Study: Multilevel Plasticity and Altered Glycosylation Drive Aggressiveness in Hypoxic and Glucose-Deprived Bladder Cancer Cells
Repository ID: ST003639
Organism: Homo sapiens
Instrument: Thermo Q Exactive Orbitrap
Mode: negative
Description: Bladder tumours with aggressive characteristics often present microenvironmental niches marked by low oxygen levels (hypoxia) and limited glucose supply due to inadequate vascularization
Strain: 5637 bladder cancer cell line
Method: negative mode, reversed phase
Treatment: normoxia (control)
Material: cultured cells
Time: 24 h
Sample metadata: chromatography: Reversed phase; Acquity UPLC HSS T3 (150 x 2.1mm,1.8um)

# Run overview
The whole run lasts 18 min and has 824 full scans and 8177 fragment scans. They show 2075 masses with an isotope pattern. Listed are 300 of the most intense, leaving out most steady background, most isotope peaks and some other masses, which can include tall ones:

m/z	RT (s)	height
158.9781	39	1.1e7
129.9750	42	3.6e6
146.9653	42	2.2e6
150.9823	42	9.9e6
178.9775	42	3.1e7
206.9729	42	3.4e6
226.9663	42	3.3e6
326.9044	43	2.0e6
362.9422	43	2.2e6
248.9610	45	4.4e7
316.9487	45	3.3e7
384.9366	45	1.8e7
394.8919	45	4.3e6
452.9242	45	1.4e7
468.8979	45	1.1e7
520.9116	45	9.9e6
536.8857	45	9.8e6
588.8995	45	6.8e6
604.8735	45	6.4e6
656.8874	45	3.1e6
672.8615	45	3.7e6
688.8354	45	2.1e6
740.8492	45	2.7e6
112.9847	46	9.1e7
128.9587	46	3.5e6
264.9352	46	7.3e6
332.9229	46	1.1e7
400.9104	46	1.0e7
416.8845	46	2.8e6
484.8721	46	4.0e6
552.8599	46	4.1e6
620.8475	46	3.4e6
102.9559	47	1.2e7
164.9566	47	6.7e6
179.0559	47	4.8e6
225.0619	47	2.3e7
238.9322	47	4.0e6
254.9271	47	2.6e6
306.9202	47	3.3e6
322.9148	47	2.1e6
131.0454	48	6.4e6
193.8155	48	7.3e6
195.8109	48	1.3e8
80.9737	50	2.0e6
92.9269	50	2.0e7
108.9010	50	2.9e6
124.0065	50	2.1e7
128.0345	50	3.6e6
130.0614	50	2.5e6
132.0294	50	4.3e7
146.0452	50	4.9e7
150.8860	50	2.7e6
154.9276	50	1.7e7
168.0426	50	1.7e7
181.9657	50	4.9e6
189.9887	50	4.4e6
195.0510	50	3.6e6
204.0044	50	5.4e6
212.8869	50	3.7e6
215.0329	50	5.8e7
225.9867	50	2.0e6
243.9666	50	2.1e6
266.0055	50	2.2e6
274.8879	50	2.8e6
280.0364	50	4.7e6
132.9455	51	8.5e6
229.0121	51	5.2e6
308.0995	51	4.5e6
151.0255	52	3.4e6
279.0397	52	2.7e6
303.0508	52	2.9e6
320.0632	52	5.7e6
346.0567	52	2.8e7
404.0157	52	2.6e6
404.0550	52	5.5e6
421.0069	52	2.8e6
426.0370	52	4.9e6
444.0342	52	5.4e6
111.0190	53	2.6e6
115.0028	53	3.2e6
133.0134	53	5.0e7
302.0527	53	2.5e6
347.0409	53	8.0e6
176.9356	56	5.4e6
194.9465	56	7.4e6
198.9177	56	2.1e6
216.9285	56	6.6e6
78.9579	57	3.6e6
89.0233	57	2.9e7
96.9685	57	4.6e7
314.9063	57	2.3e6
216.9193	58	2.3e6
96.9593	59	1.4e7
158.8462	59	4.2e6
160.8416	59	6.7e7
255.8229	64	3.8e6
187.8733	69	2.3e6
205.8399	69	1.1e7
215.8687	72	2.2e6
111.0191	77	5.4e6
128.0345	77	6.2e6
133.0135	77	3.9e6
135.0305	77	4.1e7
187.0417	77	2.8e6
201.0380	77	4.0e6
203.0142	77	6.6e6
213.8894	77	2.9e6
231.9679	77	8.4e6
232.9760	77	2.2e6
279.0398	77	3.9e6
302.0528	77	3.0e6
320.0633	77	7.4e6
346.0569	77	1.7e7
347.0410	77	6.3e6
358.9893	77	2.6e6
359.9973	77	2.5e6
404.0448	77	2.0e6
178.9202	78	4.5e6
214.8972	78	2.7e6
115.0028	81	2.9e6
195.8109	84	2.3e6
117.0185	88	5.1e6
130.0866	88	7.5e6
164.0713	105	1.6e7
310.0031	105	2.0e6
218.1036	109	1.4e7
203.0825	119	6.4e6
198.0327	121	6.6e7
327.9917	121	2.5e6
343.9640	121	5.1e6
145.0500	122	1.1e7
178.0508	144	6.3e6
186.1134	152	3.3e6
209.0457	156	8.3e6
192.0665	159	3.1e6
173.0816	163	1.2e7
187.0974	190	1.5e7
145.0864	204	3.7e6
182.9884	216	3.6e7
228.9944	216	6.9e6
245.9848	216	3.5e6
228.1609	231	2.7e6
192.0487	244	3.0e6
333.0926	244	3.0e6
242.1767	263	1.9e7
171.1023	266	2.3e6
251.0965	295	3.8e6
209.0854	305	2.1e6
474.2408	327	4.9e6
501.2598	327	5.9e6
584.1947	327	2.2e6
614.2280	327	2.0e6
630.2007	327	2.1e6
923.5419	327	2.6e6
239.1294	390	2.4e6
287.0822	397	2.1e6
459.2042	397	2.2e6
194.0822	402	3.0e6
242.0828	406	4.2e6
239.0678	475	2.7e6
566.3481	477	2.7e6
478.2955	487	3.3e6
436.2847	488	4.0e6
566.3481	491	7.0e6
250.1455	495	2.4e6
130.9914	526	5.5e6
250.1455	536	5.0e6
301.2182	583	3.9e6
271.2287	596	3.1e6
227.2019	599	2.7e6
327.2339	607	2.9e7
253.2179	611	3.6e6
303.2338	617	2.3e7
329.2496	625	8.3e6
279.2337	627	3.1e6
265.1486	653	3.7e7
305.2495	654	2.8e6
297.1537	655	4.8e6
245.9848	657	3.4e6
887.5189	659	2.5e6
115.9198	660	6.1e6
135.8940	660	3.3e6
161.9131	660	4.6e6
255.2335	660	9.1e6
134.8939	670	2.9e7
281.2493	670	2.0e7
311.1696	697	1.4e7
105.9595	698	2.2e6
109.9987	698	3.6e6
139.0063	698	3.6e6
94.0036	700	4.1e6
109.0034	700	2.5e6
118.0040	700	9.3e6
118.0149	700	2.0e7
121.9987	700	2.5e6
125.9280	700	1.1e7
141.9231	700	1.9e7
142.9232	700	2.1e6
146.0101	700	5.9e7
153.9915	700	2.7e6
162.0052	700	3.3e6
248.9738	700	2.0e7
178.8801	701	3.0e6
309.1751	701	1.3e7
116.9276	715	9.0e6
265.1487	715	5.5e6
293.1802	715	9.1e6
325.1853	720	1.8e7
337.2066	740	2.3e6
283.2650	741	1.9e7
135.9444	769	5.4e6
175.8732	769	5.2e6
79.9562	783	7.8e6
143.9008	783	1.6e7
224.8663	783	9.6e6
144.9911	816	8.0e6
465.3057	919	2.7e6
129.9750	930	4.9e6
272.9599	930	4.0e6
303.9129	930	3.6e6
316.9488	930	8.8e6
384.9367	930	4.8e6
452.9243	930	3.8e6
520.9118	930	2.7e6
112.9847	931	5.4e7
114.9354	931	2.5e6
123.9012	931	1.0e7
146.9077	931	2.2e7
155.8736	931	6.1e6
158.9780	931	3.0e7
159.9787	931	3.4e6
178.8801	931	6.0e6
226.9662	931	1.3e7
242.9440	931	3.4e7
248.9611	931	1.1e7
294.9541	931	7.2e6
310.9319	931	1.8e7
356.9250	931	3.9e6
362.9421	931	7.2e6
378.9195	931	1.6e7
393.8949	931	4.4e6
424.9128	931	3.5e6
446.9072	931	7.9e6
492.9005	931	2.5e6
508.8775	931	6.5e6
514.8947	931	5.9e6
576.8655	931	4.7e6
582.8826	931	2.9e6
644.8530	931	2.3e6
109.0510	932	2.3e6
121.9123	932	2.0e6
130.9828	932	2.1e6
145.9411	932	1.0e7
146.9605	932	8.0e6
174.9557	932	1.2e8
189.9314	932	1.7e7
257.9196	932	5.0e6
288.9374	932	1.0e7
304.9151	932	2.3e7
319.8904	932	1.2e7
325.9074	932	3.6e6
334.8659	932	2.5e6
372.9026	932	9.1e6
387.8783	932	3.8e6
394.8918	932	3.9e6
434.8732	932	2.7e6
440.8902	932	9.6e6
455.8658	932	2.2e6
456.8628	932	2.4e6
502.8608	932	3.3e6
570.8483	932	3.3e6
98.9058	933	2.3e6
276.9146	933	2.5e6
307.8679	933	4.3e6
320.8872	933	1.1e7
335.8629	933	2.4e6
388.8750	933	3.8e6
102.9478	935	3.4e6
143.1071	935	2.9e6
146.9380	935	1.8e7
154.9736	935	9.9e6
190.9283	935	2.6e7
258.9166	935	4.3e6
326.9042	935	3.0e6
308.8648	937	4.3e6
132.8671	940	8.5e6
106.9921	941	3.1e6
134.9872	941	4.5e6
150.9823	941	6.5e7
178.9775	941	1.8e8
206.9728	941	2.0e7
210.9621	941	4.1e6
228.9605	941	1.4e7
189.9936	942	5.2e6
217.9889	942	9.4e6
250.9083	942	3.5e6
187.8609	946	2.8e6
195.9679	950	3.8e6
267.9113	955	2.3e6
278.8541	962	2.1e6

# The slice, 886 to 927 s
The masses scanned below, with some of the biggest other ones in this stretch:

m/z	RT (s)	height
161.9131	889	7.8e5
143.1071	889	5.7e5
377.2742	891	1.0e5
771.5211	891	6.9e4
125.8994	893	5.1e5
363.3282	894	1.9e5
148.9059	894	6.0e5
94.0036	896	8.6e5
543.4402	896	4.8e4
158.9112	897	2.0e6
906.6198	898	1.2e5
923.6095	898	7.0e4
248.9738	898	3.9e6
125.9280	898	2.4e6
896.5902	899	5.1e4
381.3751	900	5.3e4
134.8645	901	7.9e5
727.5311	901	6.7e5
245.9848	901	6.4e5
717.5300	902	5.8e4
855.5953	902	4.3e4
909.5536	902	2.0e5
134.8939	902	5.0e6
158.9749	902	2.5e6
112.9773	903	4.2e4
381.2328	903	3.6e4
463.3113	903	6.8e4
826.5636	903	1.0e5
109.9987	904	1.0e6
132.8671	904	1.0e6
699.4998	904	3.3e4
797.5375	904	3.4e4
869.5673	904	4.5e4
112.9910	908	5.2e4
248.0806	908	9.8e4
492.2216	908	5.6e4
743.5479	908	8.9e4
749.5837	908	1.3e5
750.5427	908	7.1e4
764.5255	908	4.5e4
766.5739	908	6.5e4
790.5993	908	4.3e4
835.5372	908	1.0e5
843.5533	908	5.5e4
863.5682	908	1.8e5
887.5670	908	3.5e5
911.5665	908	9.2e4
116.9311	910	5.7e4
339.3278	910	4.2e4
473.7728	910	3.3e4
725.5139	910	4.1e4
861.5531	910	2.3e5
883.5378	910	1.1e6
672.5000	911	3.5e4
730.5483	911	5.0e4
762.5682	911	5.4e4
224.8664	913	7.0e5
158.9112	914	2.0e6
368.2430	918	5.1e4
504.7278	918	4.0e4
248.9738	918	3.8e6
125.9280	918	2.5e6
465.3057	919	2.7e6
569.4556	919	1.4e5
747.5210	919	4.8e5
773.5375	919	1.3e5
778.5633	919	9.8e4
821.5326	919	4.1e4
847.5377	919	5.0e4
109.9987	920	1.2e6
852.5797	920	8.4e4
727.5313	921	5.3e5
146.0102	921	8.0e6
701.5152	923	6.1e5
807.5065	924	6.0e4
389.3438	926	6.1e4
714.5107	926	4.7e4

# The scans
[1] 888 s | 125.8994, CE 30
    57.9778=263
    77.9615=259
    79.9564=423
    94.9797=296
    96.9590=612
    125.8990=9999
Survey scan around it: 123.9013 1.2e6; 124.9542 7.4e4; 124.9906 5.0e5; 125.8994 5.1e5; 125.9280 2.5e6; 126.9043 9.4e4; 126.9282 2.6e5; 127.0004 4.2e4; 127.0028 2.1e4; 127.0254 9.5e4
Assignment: Reads as inorganic or metal-containing ion. The spectrum may be mixed.

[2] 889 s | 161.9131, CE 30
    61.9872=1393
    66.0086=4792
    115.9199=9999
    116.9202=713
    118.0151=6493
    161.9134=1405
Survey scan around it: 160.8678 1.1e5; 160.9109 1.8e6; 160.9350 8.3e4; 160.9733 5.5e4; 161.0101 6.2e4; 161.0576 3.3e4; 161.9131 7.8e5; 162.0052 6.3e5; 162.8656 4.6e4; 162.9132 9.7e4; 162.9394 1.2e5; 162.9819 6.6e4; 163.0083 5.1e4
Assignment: Reads as inorganic or metal-containing ion.

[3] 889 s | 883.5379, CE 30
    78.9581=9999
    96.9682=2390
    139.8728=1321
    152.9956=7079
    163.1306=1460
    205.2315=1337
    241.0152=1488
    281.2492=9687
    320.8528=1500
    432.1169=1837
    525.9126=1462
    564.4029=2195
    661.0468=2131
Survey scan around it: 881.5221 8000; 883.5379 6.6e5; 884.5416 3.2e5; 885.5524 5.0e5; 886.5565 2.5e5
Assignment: Tentative composition C47H80O13P-. This scan alone may not settle the call.

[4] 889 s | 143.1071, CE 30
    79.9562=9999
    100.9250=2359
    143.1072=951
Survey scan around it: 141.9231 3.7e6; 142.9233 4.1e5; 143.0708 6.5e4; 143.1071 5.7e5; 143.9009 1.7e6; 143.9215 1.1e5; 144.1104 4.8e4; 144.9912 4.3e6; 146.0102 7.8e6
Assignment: Reads as inorganic or metal-containing ion. The spectrum may be mixed.

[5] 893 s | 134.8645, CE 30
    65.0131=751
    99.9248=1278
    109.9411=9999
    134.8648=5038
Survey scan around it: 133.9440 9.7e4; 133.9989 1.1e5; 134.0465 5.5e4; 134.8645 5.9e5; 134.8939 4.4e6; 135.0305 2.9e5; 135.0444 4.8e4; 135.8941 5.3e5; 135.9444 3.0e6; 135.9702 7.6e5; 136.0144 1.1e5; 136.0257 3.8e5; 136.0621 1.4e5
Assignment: Reads as inorganic or metal-containing ion. The spectrum may be mixed.

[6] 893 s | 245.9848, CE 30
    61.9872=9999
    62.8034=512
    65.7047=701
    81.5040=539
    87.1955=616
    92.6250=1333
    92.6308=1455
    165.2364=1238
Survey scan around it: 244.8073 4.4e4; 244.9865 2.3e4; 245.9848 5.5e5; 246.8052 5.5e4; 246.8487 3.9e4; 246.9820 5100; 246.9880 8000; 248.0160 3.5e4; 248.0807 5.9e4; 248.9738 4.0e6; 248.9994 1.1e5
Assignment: Reads as inorganic or metal-containing ion. This scan alone may not settle the call.

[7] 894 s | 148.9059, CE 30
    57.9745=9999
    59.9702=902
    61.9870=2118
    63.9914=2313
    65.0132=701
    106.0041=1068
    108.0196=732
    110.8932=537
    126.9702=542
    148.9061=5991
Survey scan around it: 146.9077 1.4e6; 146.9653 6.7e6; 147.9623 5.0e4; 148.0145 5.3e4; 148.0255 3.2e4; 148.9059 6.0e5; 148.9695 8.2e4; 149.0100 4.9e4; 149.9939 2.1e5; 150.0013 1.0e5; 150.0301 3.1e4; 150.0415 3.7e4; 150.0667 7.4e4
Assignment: Reads as inorganic or metal-containing ion.

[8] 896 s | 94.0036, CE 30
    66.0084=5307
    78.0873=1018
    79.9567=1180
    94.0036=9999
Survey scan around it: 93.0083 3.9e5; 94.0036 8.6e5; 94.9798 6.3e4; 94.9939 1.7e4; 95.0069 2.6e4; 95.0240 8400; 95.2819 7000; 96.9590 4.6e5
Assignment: Reads as inorganic or metal-containing ion. This scan alone may not settle the call.

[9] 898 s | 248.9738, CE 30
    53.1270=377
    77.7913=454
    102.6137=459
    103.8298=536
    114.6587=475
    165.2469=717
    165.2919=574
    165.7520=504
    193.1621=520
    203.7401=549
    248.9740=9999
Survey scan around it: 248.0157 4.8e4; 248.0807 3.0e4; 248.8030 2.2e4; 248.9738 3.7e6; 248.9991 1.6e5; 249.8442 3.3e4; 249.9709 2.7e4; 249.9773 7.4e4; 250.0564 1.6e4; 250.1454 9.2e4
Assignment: Reads as inorganic or metal-containing ion. This scan alone may not settle the call.

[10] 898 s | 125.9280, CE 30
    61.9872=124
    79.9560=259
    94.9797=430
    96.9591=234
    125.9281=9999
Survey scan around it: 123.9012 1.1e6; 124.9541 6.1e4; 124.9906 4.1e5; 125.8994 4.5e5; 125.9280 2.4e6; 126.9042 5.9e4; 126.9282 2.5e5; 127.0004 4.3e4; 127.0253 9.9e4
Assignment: Reads as inorganic or metal-containing ion. This scan alone may not settle the call.

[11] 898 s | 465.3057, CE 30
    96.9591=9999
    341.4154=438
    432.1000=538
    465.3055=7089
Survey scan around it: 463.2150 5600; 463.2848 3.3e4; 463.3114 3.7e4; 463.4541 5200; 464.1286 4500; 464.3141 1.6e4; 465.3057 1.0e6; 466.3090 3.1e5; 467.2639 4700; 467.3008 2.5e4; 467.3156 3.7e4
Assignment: Tentative formulas, best first: C27H45O4S- 0.23.

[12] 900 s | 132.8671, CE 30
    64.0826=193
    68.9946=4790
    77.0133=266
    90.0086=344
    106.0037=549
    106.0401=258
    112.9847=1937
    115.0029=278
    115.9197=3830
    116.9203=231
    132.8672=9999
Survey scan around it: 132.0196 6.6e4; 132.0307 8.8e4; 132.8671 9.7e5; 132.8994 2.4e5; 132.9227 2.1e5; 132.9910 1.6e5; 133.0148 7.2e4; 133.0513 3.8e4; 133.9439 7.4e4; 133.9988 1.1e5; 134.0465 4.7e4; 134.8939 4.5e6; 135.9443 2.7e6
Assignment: Unknown.

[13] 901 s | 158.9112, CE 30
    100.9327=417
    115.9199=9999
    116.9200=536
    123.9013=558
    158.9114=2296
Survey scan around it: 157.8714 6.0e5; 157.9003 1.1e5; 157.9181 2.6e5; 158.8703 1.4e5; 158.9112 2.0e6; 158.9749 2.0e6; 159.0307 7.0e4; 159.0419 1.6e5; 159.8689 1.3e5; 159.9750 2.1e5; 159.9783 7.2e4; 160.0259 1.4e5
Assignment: Reads as inorganic or metal-containing ion. The spectrum may be mixed.

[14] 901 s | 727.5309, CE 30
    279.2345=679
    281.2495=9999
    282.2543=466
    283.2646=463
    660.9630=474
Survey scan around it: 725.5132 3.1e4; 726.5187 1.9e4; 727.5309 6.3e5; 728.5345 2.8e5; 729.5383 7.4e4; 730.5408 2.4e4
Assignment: Tentative composition C41H76O8P-. This scan alone may not settle the call.

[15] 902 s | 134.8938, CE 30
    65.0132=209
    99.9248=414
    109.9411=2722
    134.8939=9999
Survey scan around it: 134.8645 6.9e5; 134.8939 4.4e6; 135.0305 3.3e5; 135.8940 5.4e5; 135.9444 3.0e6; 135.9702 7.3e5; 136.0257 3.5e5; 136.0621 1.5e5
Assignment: Reads as inorganic or metal-containing ion.

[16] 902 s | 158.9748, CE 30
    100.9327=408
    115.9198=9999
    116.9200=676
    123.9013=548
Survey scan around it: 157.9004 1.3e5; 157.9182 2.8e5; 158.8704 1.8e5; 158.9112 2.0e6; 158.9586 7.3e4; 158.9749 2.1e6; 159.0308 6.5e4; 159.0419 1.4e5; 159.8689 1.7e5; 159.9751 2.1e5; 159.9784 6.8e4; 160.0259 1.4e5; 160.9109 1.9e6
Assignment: Reads as inorganic or metal-containing ion. The spectrum may be mixed.

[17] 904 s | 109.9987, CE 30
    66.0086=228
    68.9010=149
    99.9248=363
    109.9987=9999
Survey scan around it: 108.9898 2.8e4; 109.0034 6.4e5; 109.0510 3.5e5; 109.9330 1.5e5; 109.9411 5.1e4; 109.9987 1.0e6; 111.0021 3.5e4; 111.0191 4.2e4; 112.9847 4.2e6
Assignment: Reads as inorganic or metal-containing ion.

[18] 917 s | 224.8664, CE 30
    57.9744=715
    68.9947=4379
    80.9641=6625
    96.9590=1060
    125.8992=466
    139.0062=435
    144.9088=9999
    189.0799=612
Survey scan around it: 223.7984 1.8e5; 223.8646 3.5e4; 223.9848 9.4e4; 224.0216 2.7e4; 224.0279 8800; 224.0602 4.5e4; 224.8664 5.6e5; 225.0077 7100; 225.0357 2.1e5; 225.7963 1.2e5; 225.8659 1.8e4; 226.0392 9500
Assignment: Reads as inorganic or metal-containing ion.

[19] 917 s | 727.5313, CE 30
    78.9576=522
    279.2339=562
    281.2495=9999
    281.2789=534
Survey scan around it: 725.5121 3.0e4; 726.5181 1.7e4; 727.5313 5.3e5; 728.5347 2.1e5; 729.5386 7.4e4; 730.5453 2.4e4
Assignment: Tentative composition C41H76O8P-. This scan alone may not settle the call.

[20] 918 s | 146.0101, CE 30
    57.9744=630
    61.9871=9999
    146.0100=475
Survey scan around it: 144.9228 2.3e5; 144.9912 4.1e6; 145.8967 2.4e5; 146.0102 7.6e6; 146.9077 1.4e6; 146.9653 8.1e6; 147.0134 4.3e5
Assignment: Reads as inorganic or metal-containing ion. This scan alone may not settle the call.

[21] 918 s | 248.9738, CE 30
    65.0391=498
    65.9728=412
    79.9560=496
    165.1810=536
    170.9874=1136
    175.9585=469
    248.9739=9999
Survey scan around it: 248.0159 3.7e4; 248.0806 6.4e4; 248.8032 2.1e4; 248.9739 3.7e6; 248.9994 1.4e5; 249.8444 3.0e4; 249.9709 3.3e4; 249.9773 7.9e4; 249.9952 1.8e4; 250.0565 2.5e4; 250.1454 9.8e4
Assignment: Reads as inorganic or metal-containing ion. This scan alone may not settle the call.

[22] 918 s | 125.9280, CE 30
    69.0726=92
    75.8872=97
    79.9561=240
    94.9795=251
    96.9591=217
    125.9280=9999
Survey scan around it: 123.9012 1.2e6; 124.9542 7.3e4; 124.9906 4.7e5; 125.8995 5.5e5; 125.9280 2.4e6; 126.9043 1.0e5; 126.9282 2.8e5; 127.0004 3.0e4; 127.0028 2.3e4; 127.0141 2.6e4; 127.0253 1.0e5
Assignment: Reads as inorganic or metal-containing ion.

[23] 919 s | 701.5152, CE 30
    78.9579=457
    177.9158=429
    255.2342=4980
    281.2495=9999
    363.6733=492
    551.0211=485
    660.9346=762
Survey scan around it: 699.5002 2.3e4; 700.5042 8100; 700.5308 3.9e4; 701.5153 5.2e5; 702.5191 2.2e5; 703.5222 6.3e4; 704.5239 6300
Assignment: Composition C39H74O8P-; not identified further. This scan alone may not settle the call.

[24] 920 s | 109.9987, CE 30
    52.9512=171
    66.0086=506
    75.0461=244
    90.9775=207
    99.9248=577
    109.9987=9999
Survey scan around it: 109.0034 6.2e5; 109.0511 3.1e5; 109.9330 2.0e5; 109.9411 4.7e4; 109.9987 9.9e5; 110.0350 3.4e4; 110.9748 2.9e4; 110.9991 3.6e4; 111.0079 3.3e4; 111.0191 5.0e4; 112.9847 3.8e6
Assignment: Reads as inorganic or metal-containing ion.

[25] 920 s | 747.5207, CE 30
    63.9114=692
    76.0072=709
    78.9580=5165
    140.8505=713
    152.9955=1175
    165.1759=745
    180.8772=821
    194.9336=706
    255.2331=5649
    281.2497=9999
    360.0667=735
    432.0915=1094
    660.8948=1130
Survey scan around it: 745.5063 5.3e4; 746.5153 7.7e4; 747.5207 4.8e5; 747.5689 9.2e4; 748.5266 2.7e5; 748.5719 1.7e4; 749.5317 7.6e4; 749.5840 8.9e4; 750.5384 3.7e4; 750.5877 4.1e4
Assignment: Composition C40H76O10P-; not identified further. This ion alone may not settle the call.

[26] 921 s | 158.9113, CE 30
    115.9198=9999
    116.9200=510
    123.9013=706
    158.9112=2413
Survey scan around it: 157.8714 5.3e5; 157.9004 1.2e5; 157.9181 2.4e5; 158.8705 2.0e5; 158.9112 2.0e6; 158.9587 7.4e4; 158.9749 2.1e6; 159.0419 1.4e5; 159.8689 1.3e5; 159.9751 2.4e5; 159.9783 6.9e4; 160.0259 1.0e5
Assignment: Reads as inorganic or metal-containing ion. The spectrum may be mixed.

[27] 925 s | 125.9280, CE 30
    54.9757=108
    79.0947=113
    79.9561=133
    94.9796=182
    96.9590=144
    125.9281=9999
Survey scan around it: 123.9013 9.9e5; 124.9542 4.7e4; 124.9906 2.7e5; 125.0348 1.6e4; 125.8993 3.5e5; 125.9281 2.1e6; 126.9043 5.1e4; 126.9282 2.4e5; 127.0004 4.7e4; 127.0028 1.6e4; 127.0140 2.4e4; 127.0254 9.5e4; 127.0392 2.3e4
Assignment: Reads as inorganic or metal-containing ion.

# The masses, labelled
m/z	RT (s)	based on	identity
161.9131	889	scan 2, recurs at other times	probably an inorganic or metal-containing ion (perhaps background, or a peak's tail)
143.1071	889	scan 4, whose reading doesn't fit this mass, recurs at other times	no label (perhaps background, or a peak's tail)
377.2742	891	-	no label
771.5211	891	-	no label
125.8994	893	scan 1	probably an inorganic or metal-containing ion
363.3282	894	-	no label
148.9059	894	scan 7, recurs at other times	probably an inorganic or metal-containing ion (perhaps background, or a peak's tail)
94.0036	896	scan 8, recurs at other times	probably an inorganic or metal-containing ion (perhaps background, or a peak's tail)
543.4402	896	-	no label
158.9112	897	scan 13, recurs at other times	probably an inorganic or metal-containing ion (perhaps background, or a peak's tail)
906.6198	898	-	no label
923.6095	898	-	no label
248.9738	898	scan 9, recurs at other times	probably an inorganic or metal-containing ion (perhaps background, or a peak's tail)
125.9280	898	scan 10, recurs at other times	probably an inorganic or metal-containing ion (perhaps background, or a peak's tail)
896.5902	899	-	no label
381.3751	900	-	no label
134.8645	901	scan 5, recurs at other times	probably an inorganic or metal-containing ion (perhaps background, or a peak's tail)
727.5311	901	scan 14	tentatively C41H76O8P-
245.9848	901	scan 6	probably an inorganic or metal-containing ion
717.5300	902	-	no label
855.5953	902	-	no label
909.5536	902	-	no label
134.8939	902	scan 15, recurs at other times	probably an inorganic or metal-containing ion (perhaps background, or a peak's tail)
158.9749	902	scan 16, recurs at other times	probably an inorganic or metal-containing ion (perhaps background, or a peak's tail)
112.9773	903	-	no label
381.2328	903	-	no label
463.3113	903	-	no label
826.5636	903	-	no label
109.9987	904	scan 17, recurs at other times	probably an inorganic or metal-containing ion (perhaps background, or a peak's tail)
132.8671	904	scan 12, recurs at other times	no label (perhaps background, or a peak's tail)
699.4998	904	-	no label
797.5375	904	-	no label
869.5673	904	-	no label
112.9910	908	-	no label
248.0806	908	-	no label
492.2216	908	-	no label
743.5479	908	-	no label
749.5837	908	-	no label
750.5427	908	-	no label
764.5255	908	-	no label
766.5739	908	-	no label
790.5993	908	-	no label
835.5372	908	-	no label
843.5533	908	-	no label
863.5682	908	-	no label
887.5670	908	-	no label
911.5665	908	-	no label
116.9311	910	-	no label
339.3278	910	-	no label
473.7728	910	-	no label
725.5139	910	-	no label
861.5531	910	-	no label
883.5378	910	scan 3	tentatively C47H80O13P-
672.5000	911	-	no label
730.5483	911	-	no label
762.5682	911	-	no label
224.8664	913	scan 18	probably an inorganic or metal-containing ion
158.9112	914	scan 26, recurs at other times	probably an inorganic or metal-containing ion (perhaps background, or a peak's tail)
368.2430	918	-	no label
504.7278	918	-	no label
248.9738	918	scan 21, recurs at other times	probably an inorganic or metal-containing ion (perhaps background, or a peak's tail)
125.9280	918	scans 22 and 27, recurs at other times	probably an inorganic or metal-containing ion (perhaps background, or a peak's tail)
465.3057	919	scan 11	no label
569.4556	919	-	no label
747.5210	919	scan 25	probably C40H76O10P-
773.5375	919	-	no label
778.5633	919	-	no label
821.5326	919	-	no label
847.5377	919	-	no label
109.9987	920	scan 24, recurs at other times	probably an inorganic or metal-containing ion (perhaps background, or a peak's tail)
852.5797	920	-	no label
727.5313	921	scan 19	tentatively C41H76O8P-
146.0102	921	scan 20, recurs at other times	probably an inorganic or metal-containing ion (perhaps background, or a peak's tail)
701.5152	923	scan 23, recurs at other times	probably C39H74O8P- (perhaps background, or a peak's tail)
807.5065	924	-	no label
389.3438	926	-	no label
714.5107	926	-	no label